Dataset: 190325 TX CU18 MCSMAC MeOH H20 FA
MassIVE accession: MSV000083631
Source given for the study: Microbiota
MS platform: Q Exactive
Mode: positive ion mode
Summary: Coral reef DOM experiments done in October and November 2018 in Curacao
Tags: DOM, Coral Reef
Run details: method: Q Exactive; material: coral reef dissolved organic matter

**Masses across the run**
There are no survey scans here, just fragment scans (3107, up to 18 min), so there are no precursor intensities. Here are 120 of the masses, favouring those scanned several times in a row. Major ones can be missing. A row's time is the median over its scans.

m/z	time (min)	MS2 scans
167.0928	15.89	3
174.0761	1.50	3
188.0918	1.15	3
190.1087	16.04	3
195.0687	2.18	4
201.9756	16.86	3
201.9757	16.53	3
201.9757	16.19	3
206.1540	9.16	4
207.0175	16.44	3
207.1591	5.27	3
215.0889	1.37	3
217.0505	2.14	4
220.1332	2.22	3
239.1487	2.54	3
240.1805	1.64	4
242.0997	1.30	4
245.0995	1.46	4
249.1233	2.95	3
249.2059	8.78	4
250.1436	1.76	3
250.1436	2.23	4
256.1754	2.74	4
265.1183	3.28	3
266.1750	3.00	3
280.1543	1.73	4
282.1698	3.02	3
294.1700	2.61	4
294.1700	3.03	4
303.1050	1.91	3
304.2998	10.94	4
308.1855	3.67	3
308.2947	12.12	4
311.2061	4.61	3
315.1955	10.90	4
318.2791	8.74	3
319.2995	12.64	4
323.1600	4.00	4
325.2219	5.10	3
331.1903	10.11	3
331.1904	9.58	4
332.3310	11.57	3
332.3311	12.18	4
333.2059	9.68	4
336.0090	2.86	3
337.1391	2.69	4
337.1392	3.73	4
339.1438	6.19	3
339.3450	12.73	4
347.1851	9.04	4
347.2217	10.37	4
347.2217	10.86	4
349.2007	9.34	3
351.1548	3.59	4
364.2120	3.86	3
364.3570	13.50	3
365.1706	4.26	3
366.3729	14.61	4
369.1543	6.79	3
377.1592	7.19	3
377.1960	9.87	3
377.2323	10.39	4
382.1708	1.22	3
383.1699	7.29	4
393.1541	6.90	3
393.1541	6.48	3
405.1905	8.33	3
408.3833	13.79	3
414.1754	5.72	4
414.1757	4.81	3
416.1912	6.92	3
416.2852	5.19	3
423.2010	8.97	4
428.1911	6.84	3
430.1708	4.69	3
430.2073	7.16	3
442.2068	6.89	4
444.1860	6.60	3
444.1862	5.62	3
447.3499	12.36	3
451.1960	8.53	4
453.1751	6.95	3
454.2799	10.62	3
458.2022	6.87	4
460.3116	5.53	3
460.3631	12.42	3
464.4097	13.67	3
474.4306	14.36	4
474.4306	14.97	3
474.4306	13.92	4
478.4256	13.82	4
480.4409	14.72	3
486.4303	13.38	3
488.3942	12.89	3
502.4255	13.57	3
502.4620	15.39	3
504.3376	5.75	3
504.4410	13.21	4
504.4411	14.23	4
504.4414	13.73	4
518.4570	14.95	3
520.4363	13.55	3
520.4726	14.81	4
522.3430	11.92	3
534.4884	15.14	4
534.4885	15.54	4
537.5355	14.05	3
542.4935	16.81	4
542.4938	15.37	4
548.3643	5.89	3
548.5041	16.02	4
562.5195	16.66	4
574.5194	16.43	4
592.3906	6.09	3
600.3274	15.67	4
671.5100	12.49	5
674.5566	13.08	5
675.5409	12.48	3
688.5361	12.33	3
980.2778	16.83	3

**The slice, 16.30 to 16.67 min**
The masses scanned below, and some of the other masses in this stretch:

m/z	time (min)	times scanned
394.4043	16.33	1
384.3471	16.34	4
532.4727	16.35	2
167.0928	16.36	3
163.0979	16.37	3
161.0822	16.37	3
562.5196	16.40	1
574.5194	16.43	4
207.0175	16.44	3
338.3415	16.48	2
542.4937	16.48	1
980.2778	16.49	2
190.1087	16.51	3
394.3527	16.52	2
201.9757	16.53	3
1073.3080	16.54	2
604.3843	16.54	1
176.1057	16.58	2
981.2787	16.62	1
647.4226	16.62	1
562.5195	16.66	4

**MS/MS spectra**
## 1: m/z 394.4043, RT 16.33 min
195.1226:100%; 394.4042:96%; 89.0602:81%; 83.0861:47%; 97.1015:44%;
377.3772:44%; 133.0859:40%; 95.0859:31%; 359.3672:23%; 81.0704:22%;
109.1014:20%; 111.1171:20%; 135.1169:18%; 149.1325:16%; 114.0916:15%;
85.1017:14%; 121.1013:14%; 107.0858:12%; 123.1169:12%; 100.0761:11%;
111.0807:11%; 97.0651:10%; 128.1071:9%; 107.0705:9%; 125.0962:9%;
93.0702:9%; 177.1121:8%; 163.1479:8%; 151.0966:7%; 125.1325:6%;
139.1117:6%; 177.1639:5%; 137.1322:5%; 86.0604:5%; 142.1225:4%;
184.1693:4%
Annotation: Composition C26H52NO+; not identified further. Confidence 1.00.
Annotated peaks: 81.0704 C6H9+; 83.0861 C6H11+; 85.1017 C6H13+; 86.0604 C4H8NO+; 93.0702 C7H9+; 95.0859 C7H11+; 97.0651 C6H9O+; 97.1015 C7H13+; 100.0761 C5H10NO+; 107.0858 C8H11+; 109.1014 C8H13+; 111.0807 C7H11O+; 111.1171 C8H15+; 114.0916 C6H12NO+; 121.1013 C9H13+; 123.1169 C9H15+; 125.0962 C8H13O+; 125.1325 C9H17+; 128.1071 C7H14NO+; 135.1169 C10H15+; 137.1322 C10H17+; 139.1117 C9H15O+; 142.1225 C8H16NO+; 149.1325 C11H17+; 163.1479 C12H19+; 177.1639 C13H21+; 184.1693 C11H22NO+; 359.3672 C26H47+ (H2O + NH3 lost); 394.4042 precursor

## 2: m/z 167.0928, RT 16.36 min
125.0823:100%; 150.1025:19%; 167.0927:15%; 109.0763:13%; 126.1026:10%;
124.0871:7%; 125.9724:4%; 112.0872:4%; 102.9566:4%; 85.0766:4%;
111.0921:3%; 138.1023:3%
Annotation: Ion C7H11N4O+, likely [M+H]+ of C7H10N4O; structure open. Confidence 0.89.
Possible structures for C7H10N4O [M+H]+ (probability): CC(=O)Nc1nc(C)nc(C)n1 (in silico), p=0.09; CC(=O)Nc1nnc(C)c(C)n1 (in silico), p=0.05; N-(4-amino-2-methylpyrimidin-5-yl)acetamide, CC(=O)Nc1cnc(C)nc1N, p=0.04; other, p=0.82
Annotated peaks: 109.0763 C6H9N2+ (CH2N2O lost); 112.0872 C5H10N3+ (C2HNO lost); 124.0871 C6H10N3+ (HNCO lost); 125.0823 C5H9N4+ (C2H2O lost); 167.0927 precursor

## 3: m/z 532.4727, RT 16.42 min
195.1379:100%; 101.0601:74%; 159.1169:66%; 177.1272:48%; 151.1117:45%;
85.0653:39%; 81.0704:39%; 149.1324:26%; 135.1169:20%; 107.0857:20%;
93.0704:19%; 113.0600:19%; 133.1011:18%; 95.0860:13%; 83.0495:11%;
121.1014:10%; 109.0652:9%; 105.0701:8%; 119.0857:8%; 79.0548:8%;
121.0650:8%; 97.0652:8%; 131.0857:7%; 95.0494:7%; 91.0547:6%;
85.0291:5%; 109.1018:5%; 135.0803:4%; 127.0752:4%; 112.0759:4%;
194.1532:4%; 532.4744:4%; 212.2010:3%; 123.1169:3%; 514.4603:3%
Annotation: Formula C34H61NO3 ([M+H]+), rings plus double bonds: 5. No structure assigned.
Annotated peaks: 79.0548 C6H7+; 81.0704 C6H9+; 83.0495 C5H7O+; 85.0291 C4H5O2+; 85.0653 C5H9O+; 91.0547 C7H7+; 93.0704 C7H9+; 95.0494 C6H7O+; 95.0860 C7H11+; 97.0652 C6H9O+; 101.0601 C5H9O2+; 105.0701 C8H9+; 107.0857 C8H11+; 109.0652 C7H9O+; 109.1018 C8H13+; 113.0600 C6H9O2+; 119.0857 C9H11+; 121.0650 C8H9O+; 121.1014 C9H13+; 127.0752 C7H11O2+; 131.0857 C10H11+; 133.1011 C10H13+; 135.0803 C9H11O+; 135.1169 C10H15+; 149.1324 C11H17+; 151.1117 C10H15O+; 159.1169 C12H15+; 177.1272 C12H17O+; 195.1379 C12H19O2+; 532.4744 precursor

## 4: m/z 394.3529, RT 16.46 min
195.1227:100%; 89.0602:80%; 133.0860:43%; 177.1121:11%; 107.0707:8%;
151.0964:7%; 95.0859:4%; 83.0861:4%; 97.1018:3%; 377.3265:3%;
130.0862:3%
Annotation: Ion C21H48NO5+, likely [M+NH4]+ of C21H44O5; structure open. Confidence 0.96. Class: Organooxygen compounds.
Possible structures for C21H44O5 [M+NH4]+ (probability): 2-[2-[2-(2-tridecoxyethoxy)ethoxy]ethoxy]ethanol, CCCCCCCCCCCCCOCCOCCOCCOCCO, p=0.13; 2-[2-[2-(2-tridecan-7-yloxyethoxy)ethoxy]ethoxy]ethanol, CCCCCCC(CCCCCC)OCCOCCOCCOCCO, p=0.06; CCCCCCCCCCCC(C)OCCOCCOCCOCCO (in silico), p=0.04; other, p=0.77
Annotated peaks: 95.0859 C7H11+; 107.0707 C4H11O3+; 151.0964 C6H15O4+; 195.1227 C8H19O5+

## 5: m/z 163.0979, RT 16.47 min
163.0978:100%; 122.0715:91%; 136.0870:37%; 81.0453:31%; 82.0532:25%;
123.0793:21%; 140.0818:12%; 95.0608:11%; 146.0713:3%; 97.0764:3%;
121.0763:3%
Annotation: Composition C8H11N4+; not identified further. Confidence 1.00.
Annotated peaks: 81.0453 C4H5N2+ (C4H6N2 lost); 95.0608 C5H7N2+ (C3H4N2 lost); 122.0715 C6H8N3+ (C2H3N lost); 123.0793 C6H9N3+•; 136.0870 C7H10N3+ (HCN lost); 163.0978 precursor

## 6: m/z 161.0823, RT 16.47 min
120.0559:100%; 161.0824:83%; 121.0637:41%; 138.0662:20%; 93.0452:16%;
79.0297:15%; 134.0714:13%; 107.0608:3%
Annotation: Composition C8H9N4+; not identified further. Confidence 1.00.
Annotated peaks: 79.0297 C4H3N2+ (C4H6N2 lost); 93.0452 C5H5N2+ (C3H4N2 lost); 120.0559 C6H6N3+ (C2H3N lost); 121.0637 C6H7N3+•; 134.0714 C7H8N3+ (HCN lost); 161.0824 precursor

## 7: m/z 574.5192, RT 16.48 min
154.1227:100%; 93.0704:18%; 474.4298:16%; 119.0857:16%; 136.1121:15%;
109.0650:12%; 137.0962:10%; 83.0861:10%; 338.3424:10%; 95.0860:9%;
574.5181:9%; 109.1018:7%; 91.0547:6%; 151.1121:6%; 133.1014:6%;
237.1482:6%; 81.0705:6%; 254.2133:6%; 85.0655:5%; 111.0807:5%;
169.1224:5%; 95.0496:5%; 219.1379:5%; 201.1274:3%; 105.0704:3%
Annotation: Best ion formula, uncertain: C37H68NO3+. Confidence 0.72.
Annotated peaks: 81.0705 C6H9+; 83.0861 C6H11+; 85.0655 C5H9O+; 91.0547 C7H7+; 93.0704 C7H9+; 95.0496 C6H7O+; 95.0860 C7H11+; 109.0650 C7H9O+; 109.1018 C8H13+; 111.0807 C7H11O+; 119.0857 C9H11+; 133.1014 C10H13+; 136.1121 C9H14N+; 137.0962 C9H13O+; 151.1121 C10H15O+; 154.1227 C9H16NO+; 169.1224 C10H17O2+; 219.1379 C14H19O2+; 237.1482 C14H21O3+; 338.3424 C22H44NO+; 574.5181 precursor

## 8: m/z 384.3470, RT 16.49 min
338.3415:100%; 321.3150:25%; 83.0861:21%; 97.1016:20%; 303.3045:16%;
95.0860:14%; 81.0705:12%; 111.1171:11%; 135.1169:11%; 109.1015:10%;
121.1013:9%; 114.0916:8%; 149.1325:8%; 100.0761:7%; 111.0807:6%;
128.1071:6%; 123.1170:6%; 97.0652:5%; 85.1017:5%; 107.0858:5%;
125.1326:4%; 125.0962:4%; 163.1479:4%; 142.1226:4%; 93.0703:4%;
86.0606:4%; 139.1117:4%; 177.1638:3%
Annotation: Ion C23H46NO3+, likely [M+H]+ of C23H45NO3; structure open. Confidence 0.98.
Possible structures for C23H45NO3 [M+H]+ (probability): 23-amino-23-oxotricosanoic acid, NC(=O)CCCCCCCCCCCCCCCCCCCCCC(=O)O, p=0.14; other, p=0.86
Annotated peaks: 81.0705 C6H9+; 83.0861 C6H11+; 85.1017 C6H13+; 95.0860 C7H11+; 97.0652 C6H9O+; 97.1016 C7H13+; 100.0761 C5H10NO+; 107.0858 C8H11+; 109.1015 C8H13+; 111.0807 C7H11O+; 111.1171 C8H15+; 114.0916 C6H12NO+; 121.1013 C9H13+; 123.1170 C9H15+; 125.0962 C8H13O+; 125.1326 C9H17+; 128.1071 C7H14NO+; 135.1169 C10H15+; 149.1325 C11H17+; 163.1479 C12H19+; 303.3045 C22H39+; 321.3150 C22H41O+ (CH5NO2 lost); 338.3415 C22H44NO+ (CH2O2 lost)

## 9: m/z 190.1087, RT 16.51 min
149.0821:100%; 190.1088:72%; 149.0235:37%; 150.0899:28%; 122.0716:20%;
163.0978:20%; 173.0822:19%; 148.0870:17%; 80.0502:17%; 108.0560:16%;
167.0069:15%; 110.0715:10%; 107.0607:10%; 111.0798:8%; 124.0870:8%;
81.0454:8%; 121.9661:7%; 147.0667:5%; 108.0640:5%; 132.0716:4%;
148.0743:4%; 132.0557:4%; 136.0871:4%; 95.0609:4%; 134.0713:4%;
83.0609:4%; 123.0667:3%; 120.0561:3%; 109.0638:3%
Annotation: Composition C9H12N5+; not identified further. Confidence 0.99.
Annotated peaks: 80.0502 C5H6N+; 81.0454 C4H5N2+; 107.0607 C6H7N2+ (C3H5N3 lost); 108.0560 C5H6N3+ (C4H6N2 lost); 110.0715 C5H8N3+ (C4H4N2 lost); 122.0716 C6H8N3+ (C3H4N2 lost); 124.0870 C6H10N3+ (C3H2N2 lost); 132.0557 C7H6N3+ (C2H6N2 lost); 136.0871 C7H10N3+ (C2H2N2 lost); 147.0667 C7H7N4+ (C2H5N lost); 148.0870 C8H10N3+ (CH2N2 lost); 149.0821 C7H9N4+ (C2H3N lost); 150.0899 C7H10N4+•; 163.0978 C8H11N4+ (HCN lost); 173.0822 C9H9N4+ (NH3 lost); 190.1088 precursor

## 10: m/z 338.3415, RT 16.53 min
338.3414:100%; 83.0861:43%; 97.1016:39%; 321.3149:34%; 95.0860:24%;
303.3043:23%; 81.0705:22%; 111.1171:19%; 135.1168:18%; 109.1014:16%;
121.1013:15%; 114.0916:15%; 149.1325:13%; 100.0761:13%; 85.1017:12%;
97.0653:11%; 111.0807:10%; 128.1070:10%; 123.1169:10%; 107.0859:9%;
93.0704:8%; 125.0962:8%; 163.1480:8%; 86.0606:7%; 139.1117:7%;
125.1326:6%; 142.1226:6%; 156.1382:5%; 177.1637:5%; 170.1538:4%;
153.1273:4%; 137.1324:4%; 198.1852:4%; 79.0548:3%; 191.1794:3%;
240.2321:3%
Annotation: Composition C22H44NO+; not identified further. Confidence 1.00. Class: Fatty Acyls.
Annotated peaks: 79.0548 C6H7+; 81.0705 C6H9+; 83.0861 C6H11+; 85.1017 C6H13+; 86.0606 C4H8NO+; 93.0704 C7H9+; 95.0860 C7H11+; 97.0653 C6H9O+; 97.1016 C7H13+; 100.0761 C5H10NO+; 107.0859 C8H11+; 109.1014 C8H13+; 111.0807 C7H11O+; 111.1171 C8H15+; 114.0916 C6H12NO+; 121.1013 C9H13+; 123.1169 C9H15+; 125.0962 C8H13O+; 125.1326 C9H17+; 128.1070 C7H14NO+; 135.1168 C10H15+; 137.1324 C10H17+; 139.1117 C9H15O+; 142.1226 C8H16NO+; 149.1325 C11H17+; 153.1273 C10H17O+; 156.1382 C9H18NO+; 163.1480 C12H19+; 170.1538 C10H20NO+; 177.1637 C13H21+; 198.1852 C12H24NO+; 240.2321 C15H30NO+ (C7H14 lost); 338.3414 precursor

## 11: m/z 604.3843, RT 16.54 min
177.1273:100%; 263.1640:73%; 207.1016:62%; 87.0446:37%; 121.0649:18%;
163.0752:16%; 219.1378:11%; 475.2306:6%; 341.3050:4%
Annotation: [M+NH4]+ of C34H50O8, probably Cc1cc(CCC(=O)OCCOCCOCCOC(=O)CCc2cc(C)c(O)c(C(C)(C)C)c2)cc(C(C)(C)C)c1O. Confidence 0.84. Class: Benzene and substituted derivatives.
Possible structures for C34H50O8 [M+NH4]+ (probability): Cc1cc(CCC(=O)OCCOCCOCCOC(=O)CCc2cc(C)c(O)c(C(C)(C)C)c2)cc(C(C)(C)C)c1O, p=0.84; other, p=0.16
Annotated peaks: 87.0446 C4H7O2+; 121.0649 C8H9O+; 163.0752 C10H11O2+; 177.1273 C12H17O+ (*Cc1cc(C)c(O)c(C(C)(C)C)c1); 207.1016 C12H15O3+; 219.1378 C14H19O2+ (*C(=O)CCc1cc(C)c(O)c(C(C)(C)C)c1); 263.1640 C16H23O3+ (*CCOC(=O)CCc1cc(C)c(O)c(C(C)(C)C)c1)

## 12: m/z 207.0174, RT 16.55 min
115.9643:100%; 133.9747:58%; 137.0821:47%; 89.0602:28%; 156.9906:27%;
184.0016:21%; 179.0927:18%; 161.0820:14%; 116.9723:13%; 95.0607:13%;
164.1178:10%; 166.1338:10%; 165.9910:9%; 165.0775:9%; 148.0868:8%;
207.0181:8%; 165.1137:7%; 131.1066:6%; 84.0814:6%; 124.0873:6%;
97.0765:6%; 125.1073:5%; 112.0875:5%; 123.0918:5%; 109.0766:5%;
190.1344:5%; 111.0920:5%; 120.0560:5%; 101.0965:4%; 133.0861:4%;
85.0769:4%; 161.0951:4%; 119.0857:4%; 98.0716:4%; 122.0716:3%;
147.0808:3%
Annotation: Small ions: 95.0607 C5H7N2+.

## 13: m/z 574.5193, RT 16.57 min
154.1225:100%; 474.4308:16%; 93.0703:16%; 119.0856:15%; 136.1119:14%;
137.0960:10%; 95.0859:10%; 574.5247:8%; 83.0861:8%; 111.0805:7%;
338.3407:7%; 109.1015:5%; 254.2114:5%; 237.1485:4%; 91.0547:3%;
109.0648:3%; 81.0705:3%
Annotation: Best ion formula, uncertain: C37H68NO3+. Confidence 0.72.
Annotated peaks: 83.0861 C6H11+; 93.0703 C7H9+; 95.0859 C7H11+; 109.1015 C8H13+; 111.0805 C7H11O+; 119.0856 C9H11+; 136.1119 C9H14N+; 137.0960 C9H13O+; 154.1225 C9H16NO+; 254.2114 C15H28NO2+; 474.4308 C31H56NO2+; 574.5247 precursor

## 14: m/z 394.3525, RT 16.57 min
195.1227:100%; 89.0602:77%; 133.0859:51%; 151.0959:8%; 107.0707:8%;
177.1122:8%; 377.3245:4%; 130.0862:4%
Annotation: Ion C21H48NO5+, likely [M+NH4]+ of C21H44O5; structure open. Confidence 0.98. Class: Organooxygen compounds.
Possible structures for C21H44O5 [M+NH4]+ (probability): 2-[2-[2-(2-tridecoxyethoxy)ethoxy]ethoxy]ethanol, CCCCCCCCCCCCCOCCOCCOCCOCCO, p=0.13; 2-[2-[2-(2-tridecan-7-yloxyethoxy)ethoxy]ethoxy]ethanol, CCCCCCC(CCCCCC)OCCOCCOCCOCCO, p=0.06; CCCCCCCCCCCC(C)OCCOCCOCCOCCO (in silico), p=0.04; other, p=0.77
Annotated peaks: 107.0707 C4H11O3+; 151.0959 C6H15O4+; 195.1227 C8H19O5+

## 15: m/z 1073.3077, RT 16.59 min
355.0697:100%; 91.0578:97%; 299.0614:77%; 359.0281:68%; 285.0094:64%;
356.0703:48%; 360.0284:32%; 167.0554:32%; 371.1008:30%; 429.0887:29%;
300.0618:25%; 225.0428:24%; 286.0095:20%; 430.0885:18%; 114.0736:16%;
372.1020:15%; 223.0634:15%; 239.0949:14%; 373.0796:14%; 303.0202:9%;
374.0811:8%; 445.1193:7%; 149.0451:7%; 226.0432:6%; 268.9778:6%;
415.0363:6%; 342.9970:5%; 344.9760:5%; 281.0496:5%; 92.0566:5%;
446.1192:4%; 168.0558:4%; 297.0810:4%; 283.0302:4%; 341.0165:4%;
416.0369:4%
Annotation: Reads as siloxane background ion. Confidence 0.95.

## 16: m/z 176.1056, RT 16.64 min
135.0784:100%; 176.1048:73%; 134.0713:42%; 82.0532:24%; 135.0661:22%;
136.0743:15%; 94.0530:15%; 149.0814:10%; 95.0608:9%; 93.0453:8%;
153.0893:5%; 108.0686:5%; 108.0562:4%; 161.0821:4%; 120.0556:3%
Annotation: Small ions: 149.0814 C6H13O4+, 134.0713 C7H8N3+.

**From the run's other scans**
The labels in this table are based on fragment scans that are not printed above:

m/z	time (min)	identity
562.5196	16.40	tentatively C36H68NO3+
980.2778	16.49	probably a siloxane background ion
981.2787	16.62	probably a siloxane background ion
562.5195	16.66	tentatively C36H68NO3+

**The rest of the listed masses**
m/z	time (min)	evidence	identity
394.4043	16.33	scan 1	C26H52NO+
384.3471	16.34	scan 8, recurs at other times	probably C23H45NO3 [M+H]+ (perhaps background, or a peak's tail)
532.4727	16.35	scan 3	probably C34H61NO3 [M+H]+
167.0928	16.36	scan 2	probably C7H10N4O [M+H]+
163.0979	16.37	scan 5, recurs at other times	C8H11N4+ (perhaps background, or a peak's tail)
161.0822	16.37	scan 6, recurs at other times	C8H9N4+ (perhaps background, or a peak's tail)
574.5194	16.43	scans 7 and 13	tentatively C37H68NO3+
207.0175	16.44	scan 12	unknown
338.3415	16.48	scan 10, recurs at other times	C22H44NO+ (perhaps background, or a peak's tail)
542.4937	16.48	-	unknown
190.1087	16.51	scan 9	C9H12N5+
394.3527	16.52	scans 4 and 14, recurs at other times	probably C21H44O5 [M+NH4]+ (perhaps background, or a peak's tail)
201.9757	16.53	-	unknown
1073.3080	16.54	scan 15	probably a siloxane background ion
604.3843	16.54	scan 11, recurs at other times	likely Cc1cc(CCC(=O)OCCOCCOCCOC(=O)CCc2cc(C)c(O)c(C(C)(C)C)c2)cc(C(C)(C)C)c1O, C34H50O8 [M+NH4]+, usually a lab contaminant (perhaps background, or a peak's tail)
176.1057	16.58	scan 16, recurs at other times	unknown (perhaps background, or a peak's tail)
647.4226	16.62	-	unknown